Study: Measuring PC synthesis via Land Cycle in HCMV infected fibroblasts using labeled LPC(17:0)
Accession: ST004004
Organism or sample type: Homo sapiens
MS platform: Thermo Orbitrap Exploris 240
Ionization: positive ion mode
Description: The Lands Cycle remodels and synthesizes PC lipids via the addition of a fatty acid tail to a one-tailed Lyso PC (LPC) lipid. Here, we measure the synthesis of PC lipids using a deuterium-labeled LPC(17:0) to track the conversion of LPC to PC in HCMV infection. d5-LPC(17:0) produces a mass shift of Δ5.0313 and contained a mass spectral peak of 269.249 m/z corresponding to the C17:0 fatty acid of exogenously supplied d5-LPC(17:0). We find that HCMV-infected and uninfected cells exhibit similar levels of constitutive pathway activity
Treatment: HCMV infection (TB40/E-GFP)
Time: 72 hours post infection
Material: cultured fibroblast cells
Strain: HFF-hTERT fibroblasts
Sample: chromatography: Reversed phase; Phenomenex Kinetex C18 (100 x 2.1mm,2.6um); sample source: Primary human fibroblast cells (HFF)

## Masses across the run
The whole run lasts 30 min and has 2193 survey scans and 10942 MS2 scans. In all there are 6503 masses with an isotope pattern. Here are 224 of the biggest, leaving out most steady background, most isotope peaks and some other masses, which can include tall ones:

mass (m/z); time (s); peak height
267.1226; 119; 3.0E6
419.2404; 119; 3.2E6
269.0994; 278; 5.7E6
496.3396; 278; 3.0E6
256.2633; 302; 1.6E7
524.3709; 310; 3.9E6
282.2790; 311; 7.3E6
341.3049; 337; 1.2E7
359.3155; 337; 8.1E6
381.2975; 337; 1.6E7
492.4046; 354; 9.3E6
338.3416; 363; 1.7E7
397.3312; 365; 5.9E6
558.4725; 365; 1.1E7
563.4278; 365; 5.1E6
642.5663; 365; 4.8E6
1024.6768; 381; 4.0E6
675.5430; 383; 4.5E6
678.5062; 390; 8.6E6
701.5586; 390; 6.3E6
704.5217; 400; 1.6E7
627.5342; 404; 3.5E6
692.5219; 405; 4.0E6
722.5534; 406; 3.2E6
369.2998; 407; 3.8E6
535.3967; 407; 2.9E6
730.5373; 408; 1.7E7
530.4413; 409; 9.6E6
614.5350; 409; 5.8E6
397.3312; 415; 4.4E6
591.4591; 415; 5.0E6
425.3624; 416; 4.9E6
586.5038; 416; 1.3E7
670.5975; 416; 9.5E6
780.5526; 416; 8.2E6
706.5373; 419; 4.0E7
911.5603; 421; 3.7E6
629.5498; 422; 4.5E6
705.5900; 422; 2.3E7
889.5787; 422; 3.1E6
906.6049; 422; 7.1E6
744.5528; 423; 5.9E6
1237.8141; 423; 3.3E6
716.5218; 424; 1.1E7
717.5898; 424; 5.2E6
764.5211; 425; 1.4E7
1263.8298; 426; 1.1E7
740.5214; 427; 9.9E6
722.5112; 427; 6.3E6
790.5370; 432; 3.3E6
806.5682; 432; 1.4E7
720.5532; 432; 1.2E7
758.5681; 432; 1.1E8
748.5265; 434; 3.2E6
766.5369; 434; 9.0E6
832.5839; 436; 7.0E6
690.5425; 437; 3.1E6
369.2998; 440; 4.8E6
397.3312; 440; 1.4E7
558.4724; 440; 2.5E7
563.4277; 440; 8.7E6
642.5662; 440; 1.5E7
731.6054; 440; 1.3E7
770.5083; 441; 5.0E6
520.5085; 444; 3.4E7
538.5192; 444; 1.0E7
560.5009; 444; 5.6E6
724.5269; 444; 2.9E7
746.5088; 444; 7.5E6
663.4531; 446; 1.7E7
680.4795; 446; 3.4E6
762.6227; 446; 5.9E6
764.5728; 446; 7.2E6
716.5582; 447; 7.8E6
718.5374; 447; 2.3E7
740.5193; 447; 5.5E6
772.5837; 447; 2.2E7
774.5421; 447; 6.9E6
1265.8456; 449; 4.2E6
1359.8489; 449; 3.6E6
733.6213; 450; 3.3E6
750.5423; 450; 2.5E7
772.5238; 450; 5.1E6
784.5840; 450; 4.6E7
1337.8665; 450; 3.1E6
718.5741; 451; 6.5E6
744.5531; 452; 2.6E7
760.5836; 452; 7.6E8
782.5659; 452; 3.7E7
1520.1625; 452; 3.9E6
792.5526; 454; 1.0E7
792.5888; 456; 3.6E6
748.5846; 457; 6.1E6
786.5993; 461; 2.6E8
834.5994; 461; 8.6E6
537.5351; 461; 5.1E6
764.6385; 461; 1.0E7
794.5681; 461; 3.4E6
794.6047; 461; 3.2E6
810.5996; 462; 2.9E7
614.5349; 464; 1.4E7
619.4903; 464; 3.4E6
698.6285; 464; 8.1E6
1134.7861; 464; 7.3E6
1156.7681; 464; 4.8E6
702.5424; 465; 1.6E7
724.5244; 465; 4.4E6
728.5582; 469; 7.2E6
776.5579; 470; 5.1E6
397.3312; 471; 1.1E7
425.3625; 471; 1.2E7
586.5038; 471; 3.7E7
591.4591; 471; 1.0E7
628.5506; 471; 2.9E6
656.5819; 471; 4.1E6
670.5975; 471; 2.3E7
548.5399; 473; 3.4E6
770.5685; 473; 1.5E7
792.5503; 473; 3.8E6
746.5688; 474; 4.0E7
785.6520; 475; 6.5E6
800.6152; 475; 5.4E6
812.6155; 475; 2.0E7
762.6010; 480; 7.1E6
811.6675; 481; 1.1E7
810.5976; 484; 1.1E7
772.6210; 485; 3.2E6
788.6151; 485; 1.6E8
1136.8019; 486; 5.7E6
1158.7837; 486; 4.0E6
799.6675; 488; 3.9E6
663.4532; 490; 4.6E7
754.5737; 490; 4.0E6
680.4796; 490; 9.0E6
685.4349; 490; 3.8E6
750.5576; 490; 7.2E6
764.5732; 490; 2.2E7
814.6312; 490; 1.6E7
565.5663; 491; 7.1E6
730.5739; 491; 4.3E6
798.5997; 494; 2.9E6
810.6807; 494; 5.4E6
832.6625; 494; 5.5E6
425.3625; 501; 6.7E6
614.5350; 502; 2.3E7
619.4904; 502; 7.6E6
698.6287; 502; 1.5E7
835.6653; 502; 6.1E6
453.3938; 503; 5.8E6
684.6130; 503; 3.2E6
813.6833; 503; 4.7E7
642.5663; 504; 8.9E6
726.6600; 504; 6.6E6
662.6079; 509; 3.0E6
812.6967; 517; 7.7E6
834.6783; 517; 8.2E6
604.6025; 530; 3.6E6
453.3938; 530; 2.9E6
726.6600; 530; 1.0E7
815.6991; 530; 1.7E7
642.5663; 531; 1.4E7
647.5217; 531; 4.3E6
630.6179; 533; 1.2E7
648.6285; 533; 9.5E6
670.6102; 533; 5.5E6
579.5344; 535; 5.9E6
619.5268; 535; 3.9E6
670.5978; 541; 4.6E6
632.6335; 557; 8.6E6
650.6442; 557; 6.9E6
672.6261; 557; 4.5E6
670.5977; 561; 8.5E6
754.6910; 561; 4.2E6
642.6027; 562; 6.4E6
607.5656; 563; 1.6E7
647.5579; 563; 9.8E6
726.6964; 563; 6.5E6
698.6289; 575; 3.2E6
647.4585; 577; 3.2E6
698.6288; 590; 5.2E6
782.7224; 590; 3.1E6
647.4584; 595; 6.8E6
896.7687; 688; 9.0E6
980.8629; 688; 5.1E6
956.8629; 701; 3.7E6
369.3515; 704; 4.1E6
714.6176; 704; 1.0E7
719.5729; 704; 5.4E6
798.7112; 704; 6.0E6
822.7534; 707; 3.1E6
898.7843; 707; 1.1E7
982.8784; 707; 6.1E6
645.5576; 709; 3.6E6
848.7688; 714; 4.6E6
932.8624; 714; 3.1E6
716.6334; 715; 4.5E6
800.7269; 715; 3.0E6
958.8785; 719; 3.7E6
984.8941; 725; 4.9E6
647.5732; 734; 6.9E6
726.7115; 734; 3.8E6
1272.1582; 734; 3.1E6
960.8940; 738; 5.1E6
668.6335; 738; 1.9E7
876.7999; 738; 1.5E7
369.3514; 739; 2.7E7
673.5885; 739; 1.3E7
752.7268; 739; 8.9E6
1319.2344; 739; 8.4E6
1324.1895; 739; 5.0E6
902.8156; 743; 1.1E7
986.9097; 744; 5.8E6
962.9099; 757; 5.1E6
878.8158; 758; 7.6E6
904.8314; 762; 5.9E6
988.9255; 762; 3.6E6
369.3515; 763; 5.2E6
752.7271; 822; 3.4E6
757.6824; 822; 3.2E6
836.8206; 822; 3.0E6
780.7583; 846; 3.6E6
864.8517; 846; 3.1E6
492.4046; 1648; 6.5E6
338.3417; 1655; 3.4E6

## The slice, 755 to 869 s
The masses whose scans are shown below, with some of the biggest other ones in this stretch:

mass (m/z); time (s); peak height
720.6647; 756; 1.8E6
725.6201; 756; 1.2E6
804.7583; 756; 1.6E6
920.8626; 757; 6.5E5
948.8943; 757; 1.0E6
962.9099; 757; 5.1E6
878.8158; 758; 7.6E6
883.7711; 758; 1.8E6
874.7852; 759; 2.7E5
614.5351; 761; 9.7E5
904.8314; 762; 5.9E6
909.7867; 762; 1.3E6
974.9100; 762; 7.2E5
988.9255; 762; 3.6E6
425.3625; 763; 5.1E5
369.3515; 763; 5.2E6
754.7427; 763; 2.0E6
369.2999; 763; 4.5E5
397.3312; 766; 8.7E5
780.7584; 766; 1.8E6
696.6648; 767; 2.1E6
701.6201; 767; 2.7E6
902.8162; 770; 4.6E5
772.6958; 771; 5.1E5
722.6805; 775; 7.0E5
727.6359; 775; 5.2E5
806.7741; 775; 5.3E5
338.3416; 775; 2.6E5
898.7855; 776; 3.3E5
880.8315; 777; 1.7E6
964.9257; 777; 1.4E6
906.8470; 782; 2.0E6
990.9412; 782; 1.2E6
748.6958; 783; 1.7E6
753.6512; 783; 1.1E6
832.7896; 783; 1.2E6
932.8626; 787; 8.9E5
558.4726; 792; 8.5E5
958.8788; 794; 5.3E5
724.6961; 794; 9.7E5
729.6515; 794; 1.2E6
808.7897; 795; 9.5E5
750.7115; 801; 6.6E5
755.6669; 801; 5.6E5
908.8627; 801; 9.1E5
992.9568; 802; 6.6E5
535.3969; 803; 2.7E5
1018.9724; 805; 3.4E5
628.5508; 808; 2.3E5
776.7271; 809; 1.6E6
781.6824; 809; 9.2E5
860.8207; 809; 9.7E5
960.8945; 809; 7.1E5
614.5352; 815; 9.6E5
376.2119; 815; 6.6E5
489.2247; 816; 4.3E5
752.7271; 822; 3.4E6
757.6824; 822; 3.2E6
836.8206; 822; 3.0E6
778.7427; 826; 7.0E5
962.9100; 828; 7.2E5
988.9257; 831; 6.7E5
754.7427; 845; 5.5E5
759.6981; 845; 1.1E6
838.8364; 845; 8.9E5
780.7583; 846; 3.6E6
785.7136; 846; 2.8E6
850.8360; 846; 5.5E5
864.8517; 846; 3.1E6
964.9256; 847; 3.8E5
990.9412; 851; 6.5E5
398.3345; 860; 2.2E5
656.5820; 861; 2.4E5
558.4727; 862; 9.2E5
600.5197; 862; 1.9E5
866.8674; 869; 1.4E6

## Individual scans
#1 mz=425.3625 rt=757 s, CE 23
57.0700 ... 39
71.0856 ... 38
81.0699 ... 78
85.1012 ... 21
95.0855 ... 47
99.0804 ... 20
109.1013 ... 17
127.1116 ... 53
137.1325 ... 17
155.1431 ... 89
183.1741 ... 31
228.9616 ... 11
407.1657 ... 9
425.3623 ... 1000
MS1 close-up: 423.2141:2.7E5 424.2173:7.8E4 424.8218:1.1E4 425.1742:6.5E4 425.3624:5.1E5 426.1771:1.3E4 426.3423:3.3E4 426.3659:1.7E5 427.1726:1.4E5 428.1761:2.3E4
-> Composition C26H49O4+; not identified further. May be an in-source fragment. Estimated probability 1.00.
Fragment ions: m/z 57.0700 C4H9+ | m/z 71.0856 C5H11+ | m/z 81.0699 C6H9+ | m/z 85.1012 C6H13+ | m/z 95.0855 C7H11+ | m/z 99.0804 C6H11O+ | m/z 109.1013 C8H13+ | m/z 127.1116 C8H15O+ | m/z 137.1325 C10H17+ | m/z 155.1431 C10H19O+ | m/z 183.1741 C12H23O+ | m/z 425.3623 precursor

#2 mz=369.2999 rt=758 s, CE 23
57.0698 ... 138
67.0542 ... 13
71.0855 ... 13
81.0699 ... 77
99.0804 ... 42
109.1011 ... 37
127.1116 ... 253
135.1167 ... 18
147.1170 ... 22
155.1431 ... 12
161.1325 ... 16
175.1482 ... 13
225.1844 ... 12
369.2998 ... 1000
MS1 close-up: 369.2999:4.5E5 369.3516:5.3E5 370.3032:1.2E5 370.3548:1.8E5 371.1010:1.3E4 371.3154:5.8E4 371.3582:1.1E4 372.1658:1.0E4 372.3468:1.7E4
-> Composition C22H41O4+; not identified further. Estimated probability 1.00. Class: Fatty Acyls. May be an in-source fragment.
Fragment ions: m/z 57.0698 C4H9+ | m/z 67.0542 C5H7+ | m/z 71.0855 C5H11+ | m/z 81.0699 C6H9+ | m/z 99.0804 C6H11O+ | m/z 109.1011 C8H13+ | m/z 127.1116 C8H15O+ | m/z 135.1167 C10H15+ | m/z 147.1170 C11H15+ | m/z 155.1431 C10H19O+ | m/z 161.1325 C12H17+ | m/z 175.1482 C13H19+ | m/z 225.1844 C14H25O2+ | m/z 369.2998 precursor

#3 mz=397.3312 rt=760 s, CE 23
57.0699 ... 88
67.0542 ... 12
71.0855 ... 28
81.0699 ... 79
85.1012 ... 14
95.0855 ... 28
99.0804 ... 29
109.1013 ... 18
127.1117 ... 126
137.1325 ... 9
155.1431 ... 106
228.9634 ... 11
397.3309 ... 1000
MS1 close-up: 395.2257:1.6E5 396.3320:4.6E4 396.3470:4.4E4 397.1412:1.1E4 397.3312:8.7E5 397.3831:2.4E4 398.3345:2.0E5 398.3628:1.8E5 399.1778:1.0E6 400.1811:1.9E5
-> Composition C24H45O4+; not identified further. Estimated probability 0.99. Class: Fatty Acyls. May be an in-source fragment.
Fragment ions: m/z 57.0699 C4H9+ | m/z 67.0542 C5H7+ | m/z 71.0855 C5H11+ | m/z 81.0699 C6H9+ | m/z 85.1012 C6H13+ | m/z 95.0855 C7H11+ | m/z 99.0804 C6H11O+ | m/z 109.1013 C8H13+ | m/z 127.1117 C8H15O+ | m/z 137.1325 C10H17+ | m/z 155.1431 C10H19O+ | m/z 397.3309 precursor

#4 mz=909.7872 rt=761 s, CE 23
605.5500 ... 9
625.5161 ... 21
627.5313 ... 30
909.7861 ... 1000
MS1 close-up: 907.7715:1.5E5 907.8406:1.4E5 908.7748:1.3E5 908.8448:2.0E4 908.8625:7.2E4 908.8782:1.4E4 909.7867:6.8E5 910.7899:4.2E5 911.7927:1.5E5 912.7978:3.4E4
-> C57H106NaO6+; most likely C57H106O6 as [M+Na]+. No structure assigned. Estimated probability 0.96. Class: Glycerolipids.
Fragment ions: m/z 605.5500 C39H73O4+ | m/z 625.5161 C39H70NaO4+ | m/z 627.5313 C39H72NaO4+ | m/z 909.7861 precursor

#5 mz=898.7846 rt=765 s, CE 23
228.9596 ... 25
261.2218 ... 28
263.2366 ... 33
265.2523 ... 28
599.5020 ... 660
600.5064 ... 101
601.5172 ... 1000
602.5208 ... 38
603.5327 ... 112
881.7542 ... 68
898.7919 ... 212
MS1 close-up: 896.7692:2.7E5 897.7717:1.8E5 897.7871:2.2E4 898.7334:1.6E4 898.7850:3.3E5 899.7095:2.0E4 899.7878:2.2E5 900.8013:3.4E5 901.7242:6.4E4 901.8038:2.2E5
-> C57H104NO6+; most likely C57H100O6 as [M+NH4]+. No structure assigned. Estimated probability 0.98. Class: Glycerolipids.
Fragment ions: m/z 599.5020 C39H67O4+ | m/z 601.5172 C39H69O4+ | m/z 603.5327 C39H71O4+ | m/z 898.7919 precursor

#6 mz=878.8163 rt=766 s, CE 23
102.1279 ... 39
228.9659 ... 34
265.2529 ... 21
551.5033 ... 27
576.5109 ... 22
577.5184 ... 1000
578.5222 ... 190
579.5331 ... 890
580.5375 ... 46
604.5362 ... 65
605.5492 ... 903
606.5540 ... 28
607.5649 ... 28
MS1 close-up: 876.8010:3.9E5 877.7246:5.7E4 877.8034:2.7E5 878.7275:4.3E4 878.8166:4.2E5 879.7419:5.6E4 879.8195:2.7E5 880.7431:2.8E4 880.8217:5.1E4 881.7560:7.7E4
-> [M+NH4]+ of TG 52:1, C55H104O6 (rule-based lipid annotation).
Fragment ions: m/z 577.5184 C37H69O4+ | m/z 579.5331 C37H71O4+ | m/z 605.5492 C39H73O4+

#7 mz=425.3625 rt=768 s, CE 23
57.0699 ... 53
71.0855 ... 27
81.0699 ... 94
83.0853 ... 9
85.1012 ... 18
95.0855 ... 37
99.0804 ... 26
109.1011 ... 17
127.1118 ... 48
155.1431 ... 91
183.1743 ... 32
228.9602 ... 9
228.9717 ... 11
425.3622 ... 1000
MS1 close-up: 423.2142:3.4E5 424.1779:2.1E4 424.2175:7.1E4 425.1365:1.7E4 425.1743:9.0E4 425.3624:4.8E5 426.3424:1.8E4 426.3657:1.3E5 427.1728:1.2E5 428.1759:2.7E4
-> Composition C26H49O4+; not identified further. May be an in-source fragment. Estimated probability 1.00.
Fragment ions: m/z 57.0699 C4H9+ | m/z 71.0855 C5H11+ | m/z 81.0699 C6H9+ | m/z 83.0853 C6H11+ | m/z 85.1012 C6H13+ | m/z 95.0855 C7H11+ | m/z 99.0804 C6H11O+ | m/z 109.1011 C8H13+ | m/z 127.1118 C8H15O+ | m/z 155.1431 C10H19O+ | m/z 183.1743 C12H23O+ | m/z 425.3622 precursor

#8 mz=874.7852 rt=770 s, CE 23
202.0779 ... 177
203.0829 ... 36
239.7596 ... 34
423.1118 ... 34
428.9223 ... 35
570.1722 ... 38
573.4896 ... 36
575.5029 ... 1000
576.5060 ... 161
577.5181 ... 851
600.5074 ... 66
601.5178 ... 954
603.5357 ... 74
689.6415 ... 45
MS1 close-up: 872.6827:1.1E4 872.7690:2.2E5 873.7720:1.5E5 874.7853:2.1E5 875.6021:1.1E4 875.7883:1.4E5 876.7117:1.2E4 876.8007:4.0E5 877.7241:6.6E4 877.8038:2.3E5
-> triacylglycerol; TG 52:3; C55H100O6; [M+NH4]+.
Fragment ions: m/z 202.0779 C16H10+• | m/z 575.5029 C37H67O4+ | m/z 577.5181 C37H69O4+ | m/z 601.5178 C39H69O4+ | m/z 603.5357 C39H71O4+

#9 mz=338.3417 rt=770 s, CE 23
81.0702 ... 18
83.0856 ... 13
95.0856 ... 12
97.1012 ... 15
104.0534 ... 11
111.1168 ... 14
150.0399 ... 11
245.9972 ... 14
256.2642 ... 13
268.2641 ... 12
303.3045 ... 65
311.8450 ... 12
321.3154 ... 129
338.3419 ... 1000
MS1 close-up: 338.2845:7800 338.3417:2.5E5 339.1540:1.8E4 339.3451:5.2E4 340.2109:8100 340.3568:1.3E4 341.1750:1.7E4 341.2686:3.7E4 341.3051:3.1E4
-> Composition C22H44NO+; not identified further. Estimated probability 1.00.
Fragment ions: m/z 81.0702 C6H9+ | m/z 83.0856 C6H11+ | m/z 95.0856 C7H11+ | m/z 97.1012 C7H13+ | m/z 111.1168 C8H15+ | m/z 256.2642 C16H34NO+ (loss of C6H10) | m/z 268.2641 C17H34NO+ (loss of C5H10) | m/z 303.3045 C22H39+ (loss of H2O + NH3) | m/z 321.3154 C22H41O+ (loss of NH3) | m/z 338.3419 precursor

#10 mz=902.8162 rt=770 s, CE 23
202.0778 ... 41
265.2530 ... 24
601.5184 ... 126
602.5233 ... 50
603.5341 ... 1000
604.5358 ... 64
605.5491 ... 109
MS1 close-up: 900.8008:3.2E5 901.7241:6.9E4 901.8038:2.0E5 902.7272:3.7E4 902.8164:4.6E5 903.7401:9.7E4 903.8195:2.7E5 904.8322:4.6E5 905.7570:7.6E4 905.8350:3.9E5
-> triacylglycerol; TG 54:3; C57H104O6; [M+NH4]+.
Fragment ions: m/z 601.5184 C39H69O4+ | m/z 603.5341 C39H71O4+ | m/z 605.5491 C39H73O4+

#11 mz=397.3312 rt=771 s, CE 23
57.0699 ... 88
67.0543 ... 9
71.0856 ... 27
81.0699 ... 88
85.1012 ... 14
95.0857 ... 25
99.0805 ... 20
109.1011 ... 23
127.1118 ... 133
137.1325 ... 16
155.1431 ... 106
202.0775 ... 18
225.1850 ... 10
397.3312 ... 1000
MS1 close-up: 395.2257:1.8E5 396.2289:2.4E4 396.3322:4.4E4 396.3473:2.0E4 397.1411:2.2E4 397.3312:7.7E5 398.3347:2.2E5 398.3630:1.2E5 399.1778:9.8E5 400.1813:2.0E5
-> Composition C24H45O4+; not identified further. Estimated probability 0.99. Class: Fatty Acyls. May be an in-source fragment.
Fragment ions: m/z 57.0699 C4H9+ | m/z 67.0543 C5H7+ | m/z 71.0856 C5H11+ | m/z 81.0699 C6H9+ | m/z 85.1012 C6H13+ | m/z 95.0857 C7H11+ | m/z 99.0805 C6H11O+ | m/z 109.1011 C8H13+ | m/z 127.1118 C8H15O+ | m/z 137.1325 C10H17+ | m/z 155.1431 C10H19O+ | m/z 225.1850 C14H25O2+ | m/z 397.3312 precursor

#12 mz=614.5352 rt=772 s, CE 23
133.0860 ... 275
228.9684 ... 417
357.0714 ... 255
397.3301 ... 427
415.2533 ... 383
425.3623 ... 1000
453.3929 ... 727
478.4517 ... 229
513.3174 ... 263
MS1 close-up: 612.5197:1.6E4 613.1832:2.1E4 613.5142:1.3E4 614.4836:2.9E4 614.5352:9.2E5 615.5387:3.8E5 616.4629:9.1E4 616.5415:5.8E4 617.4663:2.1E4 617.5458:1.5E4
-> Tentative composition C36H72NO6+.
Fragment ions: m/z 397.3301 C24H45O4+ | m/z 425.3623 C26H49O4+ | m/z 453.3929 C28H53O4+

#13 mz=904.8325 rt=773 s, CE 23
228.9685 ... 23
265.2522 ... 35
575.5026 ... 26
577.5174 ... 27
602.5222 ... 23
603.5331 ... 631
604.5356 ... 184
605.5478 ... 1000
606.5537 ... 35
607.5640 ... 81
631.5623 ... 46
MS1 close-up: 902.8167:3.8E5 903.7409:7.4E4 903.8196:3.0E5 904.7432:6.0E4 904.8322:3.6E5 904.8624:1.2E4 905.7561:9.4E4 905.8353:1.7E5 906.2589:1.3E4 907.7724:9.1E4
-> Comes out with scan 4, and together they fit one molecule, C57H106O6, as [M+Na]+ there and [M+NH4]+ here. triacylglycerol; TG 54:2; C57H106O6; [M+NH4]+.
Fragment ions: m/z 603.5331 C39H71O4+ | m/z 607.5640 C39H75O4+

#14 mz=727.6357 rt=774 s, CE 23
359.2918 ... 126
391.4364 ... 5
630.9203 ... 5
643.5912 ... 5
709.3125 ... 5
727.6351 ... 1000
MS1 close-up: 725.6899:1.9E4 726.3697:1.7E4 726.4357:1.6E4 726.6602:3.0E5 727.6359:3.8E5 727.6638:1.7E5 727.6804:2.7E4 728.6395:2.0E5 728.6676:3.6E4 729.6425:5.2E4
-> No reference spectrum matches. Ranked ion formulas (unconfirmed): C49H84NaO2+, score 0.08.

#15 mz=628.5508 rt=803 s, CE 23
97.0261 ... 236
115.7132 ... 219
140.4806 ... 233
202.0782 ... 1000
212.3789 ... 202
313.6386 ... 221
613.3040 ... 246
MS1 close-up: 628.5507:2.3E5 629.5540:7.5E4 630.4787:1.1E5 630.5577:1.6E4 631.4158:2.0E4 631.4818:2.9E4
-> Tentative composition C37H74NO6+. Much of the strong signal is not assigned to this ion.

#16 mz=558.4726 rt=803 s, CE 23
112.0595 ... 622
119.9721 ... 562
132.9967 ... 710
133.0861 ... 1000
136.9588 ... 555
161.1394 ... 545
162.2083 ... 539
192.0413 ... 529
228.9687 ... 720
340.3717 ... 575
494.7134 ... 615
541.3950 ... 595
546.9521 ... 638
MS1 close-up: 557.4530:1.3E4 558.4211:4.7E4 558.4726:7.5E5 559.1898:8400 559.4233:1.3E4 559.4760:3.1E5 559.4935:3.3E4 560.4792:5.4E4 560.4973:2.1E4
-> Tentative composition C32H64NO6+. A better scan would help confirm this. Much of the strong signal is not assigned to this ion.

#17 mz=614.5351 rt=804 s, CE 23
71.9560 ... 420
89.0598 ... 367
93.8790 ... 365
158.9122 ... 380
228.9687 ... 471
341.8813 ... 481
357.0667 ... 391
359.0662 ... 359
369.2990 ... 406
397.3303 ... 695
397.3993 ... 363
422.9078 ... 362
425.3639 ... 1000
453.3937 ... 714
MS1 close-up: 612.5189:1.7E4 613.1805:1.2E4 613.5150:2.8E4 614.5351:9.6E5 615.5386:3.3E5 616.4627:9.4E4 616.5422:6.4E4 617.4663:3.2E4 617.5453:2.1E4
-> Composition C36H72NO6+; not identified further. Much of the strong signal is not assigned to this ion.

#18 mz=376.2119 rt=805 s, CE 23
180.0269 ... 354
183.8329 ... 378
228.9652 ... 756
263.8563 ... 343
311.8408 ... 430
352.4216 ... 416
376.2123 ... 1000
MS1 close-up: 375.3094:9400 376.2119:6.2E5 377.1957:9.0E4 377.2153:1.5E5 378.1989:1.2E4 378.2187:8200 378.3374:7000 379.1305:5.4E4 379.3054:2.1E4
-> Tentative composition C21H30NO5+. A better scan would help confirm this. Much of the strong signal is not assigned to this ion.

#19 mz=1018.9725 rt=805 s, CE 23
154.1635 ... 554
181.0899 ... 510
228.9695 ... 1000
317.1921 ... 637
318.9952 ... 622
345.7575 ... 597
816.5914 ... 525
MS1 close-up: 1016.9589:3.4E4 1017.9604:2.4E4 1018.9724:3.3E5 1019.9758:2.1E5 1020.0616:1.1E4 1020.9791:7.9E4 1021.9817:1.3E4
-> Tentative composition C65H128NO6+. Much of the strong signal is not assigned to this ion.

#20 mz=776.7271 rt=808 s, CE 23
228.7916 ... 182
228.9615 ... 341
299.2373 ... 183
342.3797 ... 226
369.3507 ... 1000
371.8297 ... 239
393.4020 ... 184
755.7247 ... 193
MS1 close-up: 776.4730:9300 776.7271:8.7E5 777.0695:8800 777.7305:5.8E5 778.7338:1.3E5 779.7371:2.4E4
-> A weak lead: CE 26:3, C53H90O2, [M+NH4]+.

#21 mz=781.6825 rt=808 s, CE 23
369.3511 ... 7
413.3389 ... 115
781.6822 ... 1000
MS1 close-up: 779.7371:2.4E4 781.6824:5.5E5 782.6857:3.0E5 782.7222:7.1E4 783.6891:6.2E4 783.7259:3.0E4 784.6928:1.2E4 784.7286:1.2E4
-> Appears at about the same time as scan 20, and together they fit one molecule, C53H90O2, as [M+NH4]+ there and [M+Na]+ here. A weak lead: CE 26:3, C53H90O2, [M+Na]+. Another ion of the same compound would help confirm this. Estimated probability 0.69.
Fragment ions: m/z 369.3511 C27H45+ | m/z 413.3389 C26H46NaO2+ | m/z 781.6822 precursor

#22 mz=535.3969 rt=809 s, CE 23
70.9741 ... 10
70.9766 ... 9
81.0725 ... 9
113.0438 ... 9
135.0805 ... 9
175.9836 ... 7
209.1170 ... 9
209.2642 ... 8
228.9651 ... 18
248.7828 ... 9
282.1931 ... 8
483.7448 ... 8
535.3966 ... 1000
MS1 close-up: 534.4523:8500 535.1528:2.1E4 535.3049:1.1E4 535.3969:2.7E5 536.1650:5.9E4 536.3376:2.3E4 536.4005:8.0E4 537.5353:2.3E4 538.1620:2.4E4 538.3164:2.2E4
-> Tentative composition C30H56NaO6+. Another ion of the same compound would help confirm this.

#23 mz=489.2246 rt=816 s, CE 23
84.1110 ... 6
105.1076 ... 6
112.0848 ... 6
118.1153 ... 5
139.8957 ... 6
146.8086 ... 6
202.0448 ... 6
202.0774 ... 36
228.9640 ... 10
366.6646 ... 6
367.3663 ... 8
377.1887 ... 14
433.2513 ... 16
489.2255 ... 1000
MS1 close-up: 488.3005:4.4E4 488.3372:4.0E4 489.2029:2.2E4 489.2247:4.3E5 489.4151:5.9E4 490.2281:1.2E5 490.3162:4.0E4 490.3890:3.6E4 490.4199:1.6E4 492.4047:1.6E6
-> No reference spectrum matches. No confident formula.

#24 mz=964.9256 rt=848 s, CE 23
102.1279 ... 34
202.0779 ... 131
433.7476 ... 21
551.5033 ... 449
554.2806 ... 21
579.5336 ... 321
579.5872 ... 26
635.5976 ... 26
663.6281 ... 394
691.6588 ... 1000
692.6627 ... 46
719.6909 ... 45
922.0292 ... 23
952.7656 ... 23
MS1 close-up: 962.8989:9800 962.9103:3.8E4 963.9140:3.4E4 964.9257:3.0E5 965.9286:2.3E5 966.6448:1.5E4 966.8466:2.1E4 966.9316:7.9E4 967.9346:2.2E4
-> Lipid: TG 58:0 (C61H118O6, [M+NH4]+).
Fragment ions: m/z 551.5033 C35H67O4+ | m/z 579.5336 C37H71O4+ | m/z 663.6281 C43H83O4+ | m/z 691.6588 C45H87O4+ | m/z 719.6909 C47H91O4+

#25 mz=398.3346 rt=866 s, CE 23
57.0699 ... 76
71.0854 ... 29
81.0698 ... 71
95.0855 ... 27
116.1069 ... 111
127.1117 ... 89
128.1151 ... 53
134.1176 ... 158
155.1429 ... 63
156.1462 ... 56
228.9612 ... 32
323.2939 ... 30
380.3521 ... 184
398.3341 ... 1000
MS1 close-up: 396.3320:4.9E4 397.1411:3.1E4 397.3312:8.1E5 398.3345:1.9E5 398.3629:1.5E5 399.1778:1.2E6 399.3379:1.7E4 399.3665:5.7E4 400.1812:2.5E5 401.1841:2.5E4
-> Composition C24H45O4+; not identified further. The selected precursor is its M+1 isotope peak.

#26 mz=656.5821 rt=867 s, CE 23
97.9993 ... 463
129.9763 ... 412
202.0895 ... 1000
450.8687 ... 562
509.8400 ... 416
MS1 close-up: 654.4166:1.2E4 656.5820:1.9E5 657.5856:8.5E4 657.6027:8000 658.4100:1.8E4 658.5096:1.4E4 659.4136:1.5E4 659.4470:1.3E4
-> Tentative composition C39H78NO6+. Much of the strong signal is not assigned to this ion.

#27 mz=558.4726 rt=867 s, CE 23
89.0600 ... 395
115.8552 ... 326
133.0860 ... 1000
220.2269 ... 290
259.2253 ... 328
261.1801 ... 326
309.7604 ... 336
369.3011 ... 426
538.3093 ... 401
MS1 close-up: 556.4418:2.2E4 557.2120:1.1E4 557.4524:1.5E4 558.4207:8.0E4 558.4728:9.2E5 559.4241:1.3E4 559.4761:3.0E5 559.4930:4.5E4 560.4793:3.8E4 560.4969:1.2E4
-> Tentative composition C32H64NO6+.

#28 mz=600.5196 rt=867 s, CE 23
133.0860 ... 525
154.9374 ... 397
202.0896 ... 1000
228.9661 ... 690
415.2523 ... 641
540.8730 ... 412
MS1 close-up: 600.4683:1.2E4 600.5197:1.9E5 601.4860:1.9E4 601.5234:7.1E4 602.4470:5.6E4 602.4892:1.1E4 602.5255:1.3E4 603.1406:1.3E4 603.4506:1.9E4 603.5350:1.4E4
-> Tentative composition C35H70NO6+. A better scan would help confirm this. Much of the strong signal is not assigned to this ion.

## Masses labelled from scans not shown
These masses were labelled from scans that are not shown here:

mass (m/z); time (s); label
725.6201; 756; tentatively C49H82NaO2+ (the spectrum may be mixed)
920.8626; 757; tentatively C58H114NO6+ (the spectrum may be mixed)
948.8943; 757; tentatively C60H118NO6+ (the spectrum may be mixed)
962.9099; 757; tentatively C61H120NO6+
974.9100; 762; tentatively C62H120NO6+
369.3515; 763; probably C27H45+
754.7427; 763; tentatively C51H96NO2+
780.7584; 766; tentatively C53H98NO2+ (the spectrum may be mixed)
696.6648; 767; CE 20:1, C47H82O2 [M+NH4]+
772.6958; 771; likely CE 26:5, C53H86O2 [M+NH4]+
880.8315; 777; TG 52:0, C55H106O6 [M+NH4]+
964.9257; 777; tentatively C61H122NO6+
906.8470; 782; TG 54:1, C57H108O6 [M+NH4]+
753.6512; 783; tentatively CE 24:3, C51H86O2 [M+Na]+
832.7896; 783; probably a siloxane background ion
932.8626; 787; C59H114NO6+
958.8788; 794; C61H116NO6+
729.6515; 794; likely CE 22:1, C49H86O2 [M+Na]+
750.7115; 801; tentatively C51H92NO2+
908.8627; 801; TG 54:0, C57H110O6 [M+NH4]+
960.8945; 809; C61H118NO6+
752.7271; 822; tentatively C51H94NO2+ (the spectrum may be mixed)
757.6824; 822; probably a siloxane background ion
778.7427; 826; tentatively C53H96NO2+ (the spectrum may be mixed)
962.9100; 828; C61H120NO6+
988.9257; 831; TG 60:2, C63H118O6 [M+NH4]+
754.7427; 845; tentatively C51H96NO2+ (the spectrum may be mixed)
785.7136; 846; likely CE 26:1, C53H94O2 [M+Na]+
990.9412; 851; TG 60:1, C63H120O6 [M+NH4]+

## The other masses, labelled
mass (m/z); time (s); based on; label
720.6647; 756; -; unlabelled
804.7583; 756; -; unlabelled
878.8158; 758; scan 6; TG 52:1, C55H104O6 [M+NH4]+
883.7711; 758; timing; probably [M+Na]+ of the molecule that gives 878.8158 (TG 52:1)
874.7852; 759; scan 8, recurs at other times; TG 52:3, C55H100O6 [M+NH4]+ (perhaps background, or a peak's tail)
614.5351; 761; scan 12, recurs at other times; tentatively C36H72NO6+ (perhaps background, or a peak's tail)
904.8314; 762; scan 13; TG 54:2, C57H106O6 [M+NH4]+
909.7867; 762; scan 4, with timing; probably [M+Na]+ of the molecule that gives 904.8314 (TG 54:2)
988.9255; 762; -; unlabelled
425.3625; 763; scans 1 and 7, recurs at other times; C26H49O4+ (perhaps background, or a peak's tail)
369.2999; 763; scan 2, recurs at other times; C22H41O4+ (perhaps background, or a peak's tail)
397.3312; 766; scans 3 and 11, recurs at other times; C24H45O4+ (perhaps background, or a peak's tail)
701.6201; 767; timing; probably [M+Na]+ of the molecule that gives 696.6648 (CE 20:1)
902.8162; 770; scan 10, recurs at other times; TG 54:3, C57H104O6 [M+NH4]+ (perhaps background, or a peak's tail)
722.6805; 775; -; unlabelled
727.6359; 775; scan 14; unlabelled
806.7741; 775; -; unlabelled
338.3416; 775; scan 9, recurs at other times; C22H44NO+ (perhaps background, or a peak's tail)
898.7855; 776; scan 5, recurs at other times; probably C57H100O6 [M+NH4]+ (perhaps background, or a peak's tail)
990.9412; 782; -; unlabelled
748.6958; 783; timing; probably [M+NH4]+ of the molecule that gives 753.6512 (tentatively CE 24:3)
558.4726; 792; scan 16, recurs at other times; tentatively C32H64NO6+ (the spectrum may be mixed) (perhaps background, or a peak's tail)
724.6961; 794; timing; probably [M+NH4]+ of the molecule that gives 729.6515 (likely CE 22:1)
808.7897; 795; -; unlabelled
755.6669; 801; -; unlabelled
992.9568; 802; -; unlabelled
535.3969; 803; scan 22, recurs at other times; tentatively C30H56NaO6+ (perhaps background, or a peak's tail)
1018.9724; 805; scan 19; tentatively C65H128NO6+ (the spectrum may be mixed)
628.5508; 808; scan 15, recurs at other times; tentatively C37H74NO6+ (the spectrum may be mixed) (perhaps background, or a peak's tail)
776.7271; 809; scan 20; tentatively CE 26:3, C53H90O2 [M+NH4]+
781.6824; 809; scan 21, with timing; probably [M+Na]+ of the molecule that gives 776.7271 (tentatively CE 26:3)
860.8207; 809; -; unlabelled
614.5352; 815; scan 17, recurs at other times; probably C36H72NO6+ (the spectrum may be mixed) (perhaps background, or a peak's tail)
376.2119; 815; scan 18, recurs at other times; tentatively C21H30NO5+ (the spectrum may be mixed) (perhaps background, or a peak's tail)
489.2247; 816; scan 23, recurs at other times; unlabelled (perhaps background, or a peak's tail)
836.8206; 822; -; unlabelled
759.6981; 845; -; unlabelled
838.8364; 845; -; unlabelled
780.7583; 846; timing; probably [M+NH4]+ of the molecule that gives 785.7136 (likely CE 26:1)
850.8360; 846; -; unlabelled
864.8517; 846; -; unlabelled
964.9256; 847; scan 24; TG 58:0, C61H118O6 [M+NH4]+
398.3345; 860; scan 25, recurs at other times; perhaps an isotope peak of C24H45O4+ (perhaps background, or a peak's tail)
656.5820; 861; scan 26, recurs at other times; tentatively C39H78NO6+ (the spectrum may be mixed) (perhaps background, or a peak's tail)
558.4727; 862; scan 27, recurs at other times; tentatively C32H64NO6+ (perhaps background, or a peak's tail)
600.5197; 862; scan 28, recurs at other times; tentatively C35H70NO6+ (the spectrum may be mixed) (perhaps background, or a peak's tail)
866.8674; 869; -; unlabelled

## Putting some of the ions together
- At 758 s, 2 masses probably come from one molecule, TG 52:1 (C55H104O6): 878.8158 [M+NH4]+ and 883.7711 [M+Na]+.
- At 762 s, 2 masses probably come from one molecule, TG 54:2 (C57H106O6): 904.8314 [M+NH4]+ and 909.7867 [M+Na]+.
- At 767 s, 2 masses probably come from one molecule, CE 20:1 (C47H82O2): 696.6648 [M+NH4]+ and 701.6201 [M+Na]+.
- At 783 s, 2 masses probably come from one molecule, tentatively CE 24:3 (C51H86O2): 753.6512 [M+Na]+ and 748.6958 [M+NH4]+.
- At 794 s, 2 masses probably come from one molecule, likely CE 22:1 (C49H86O2): 729.6515 [M+Na]+ and 724.6961 [M+NH4]+.
- At 809 s, 2 masses probably come from one molecule, tentatively CE 26:3 (C53H90O2): 776.7271 [M+NH4]+ and 781.6824 [M+Na]+.
- At 846 s, 2 masses probably come from one molecule, likely CE 26:1 (C53H94O2): 785.7136 [M+Na]+ and 780.7583 [M+NH4]+.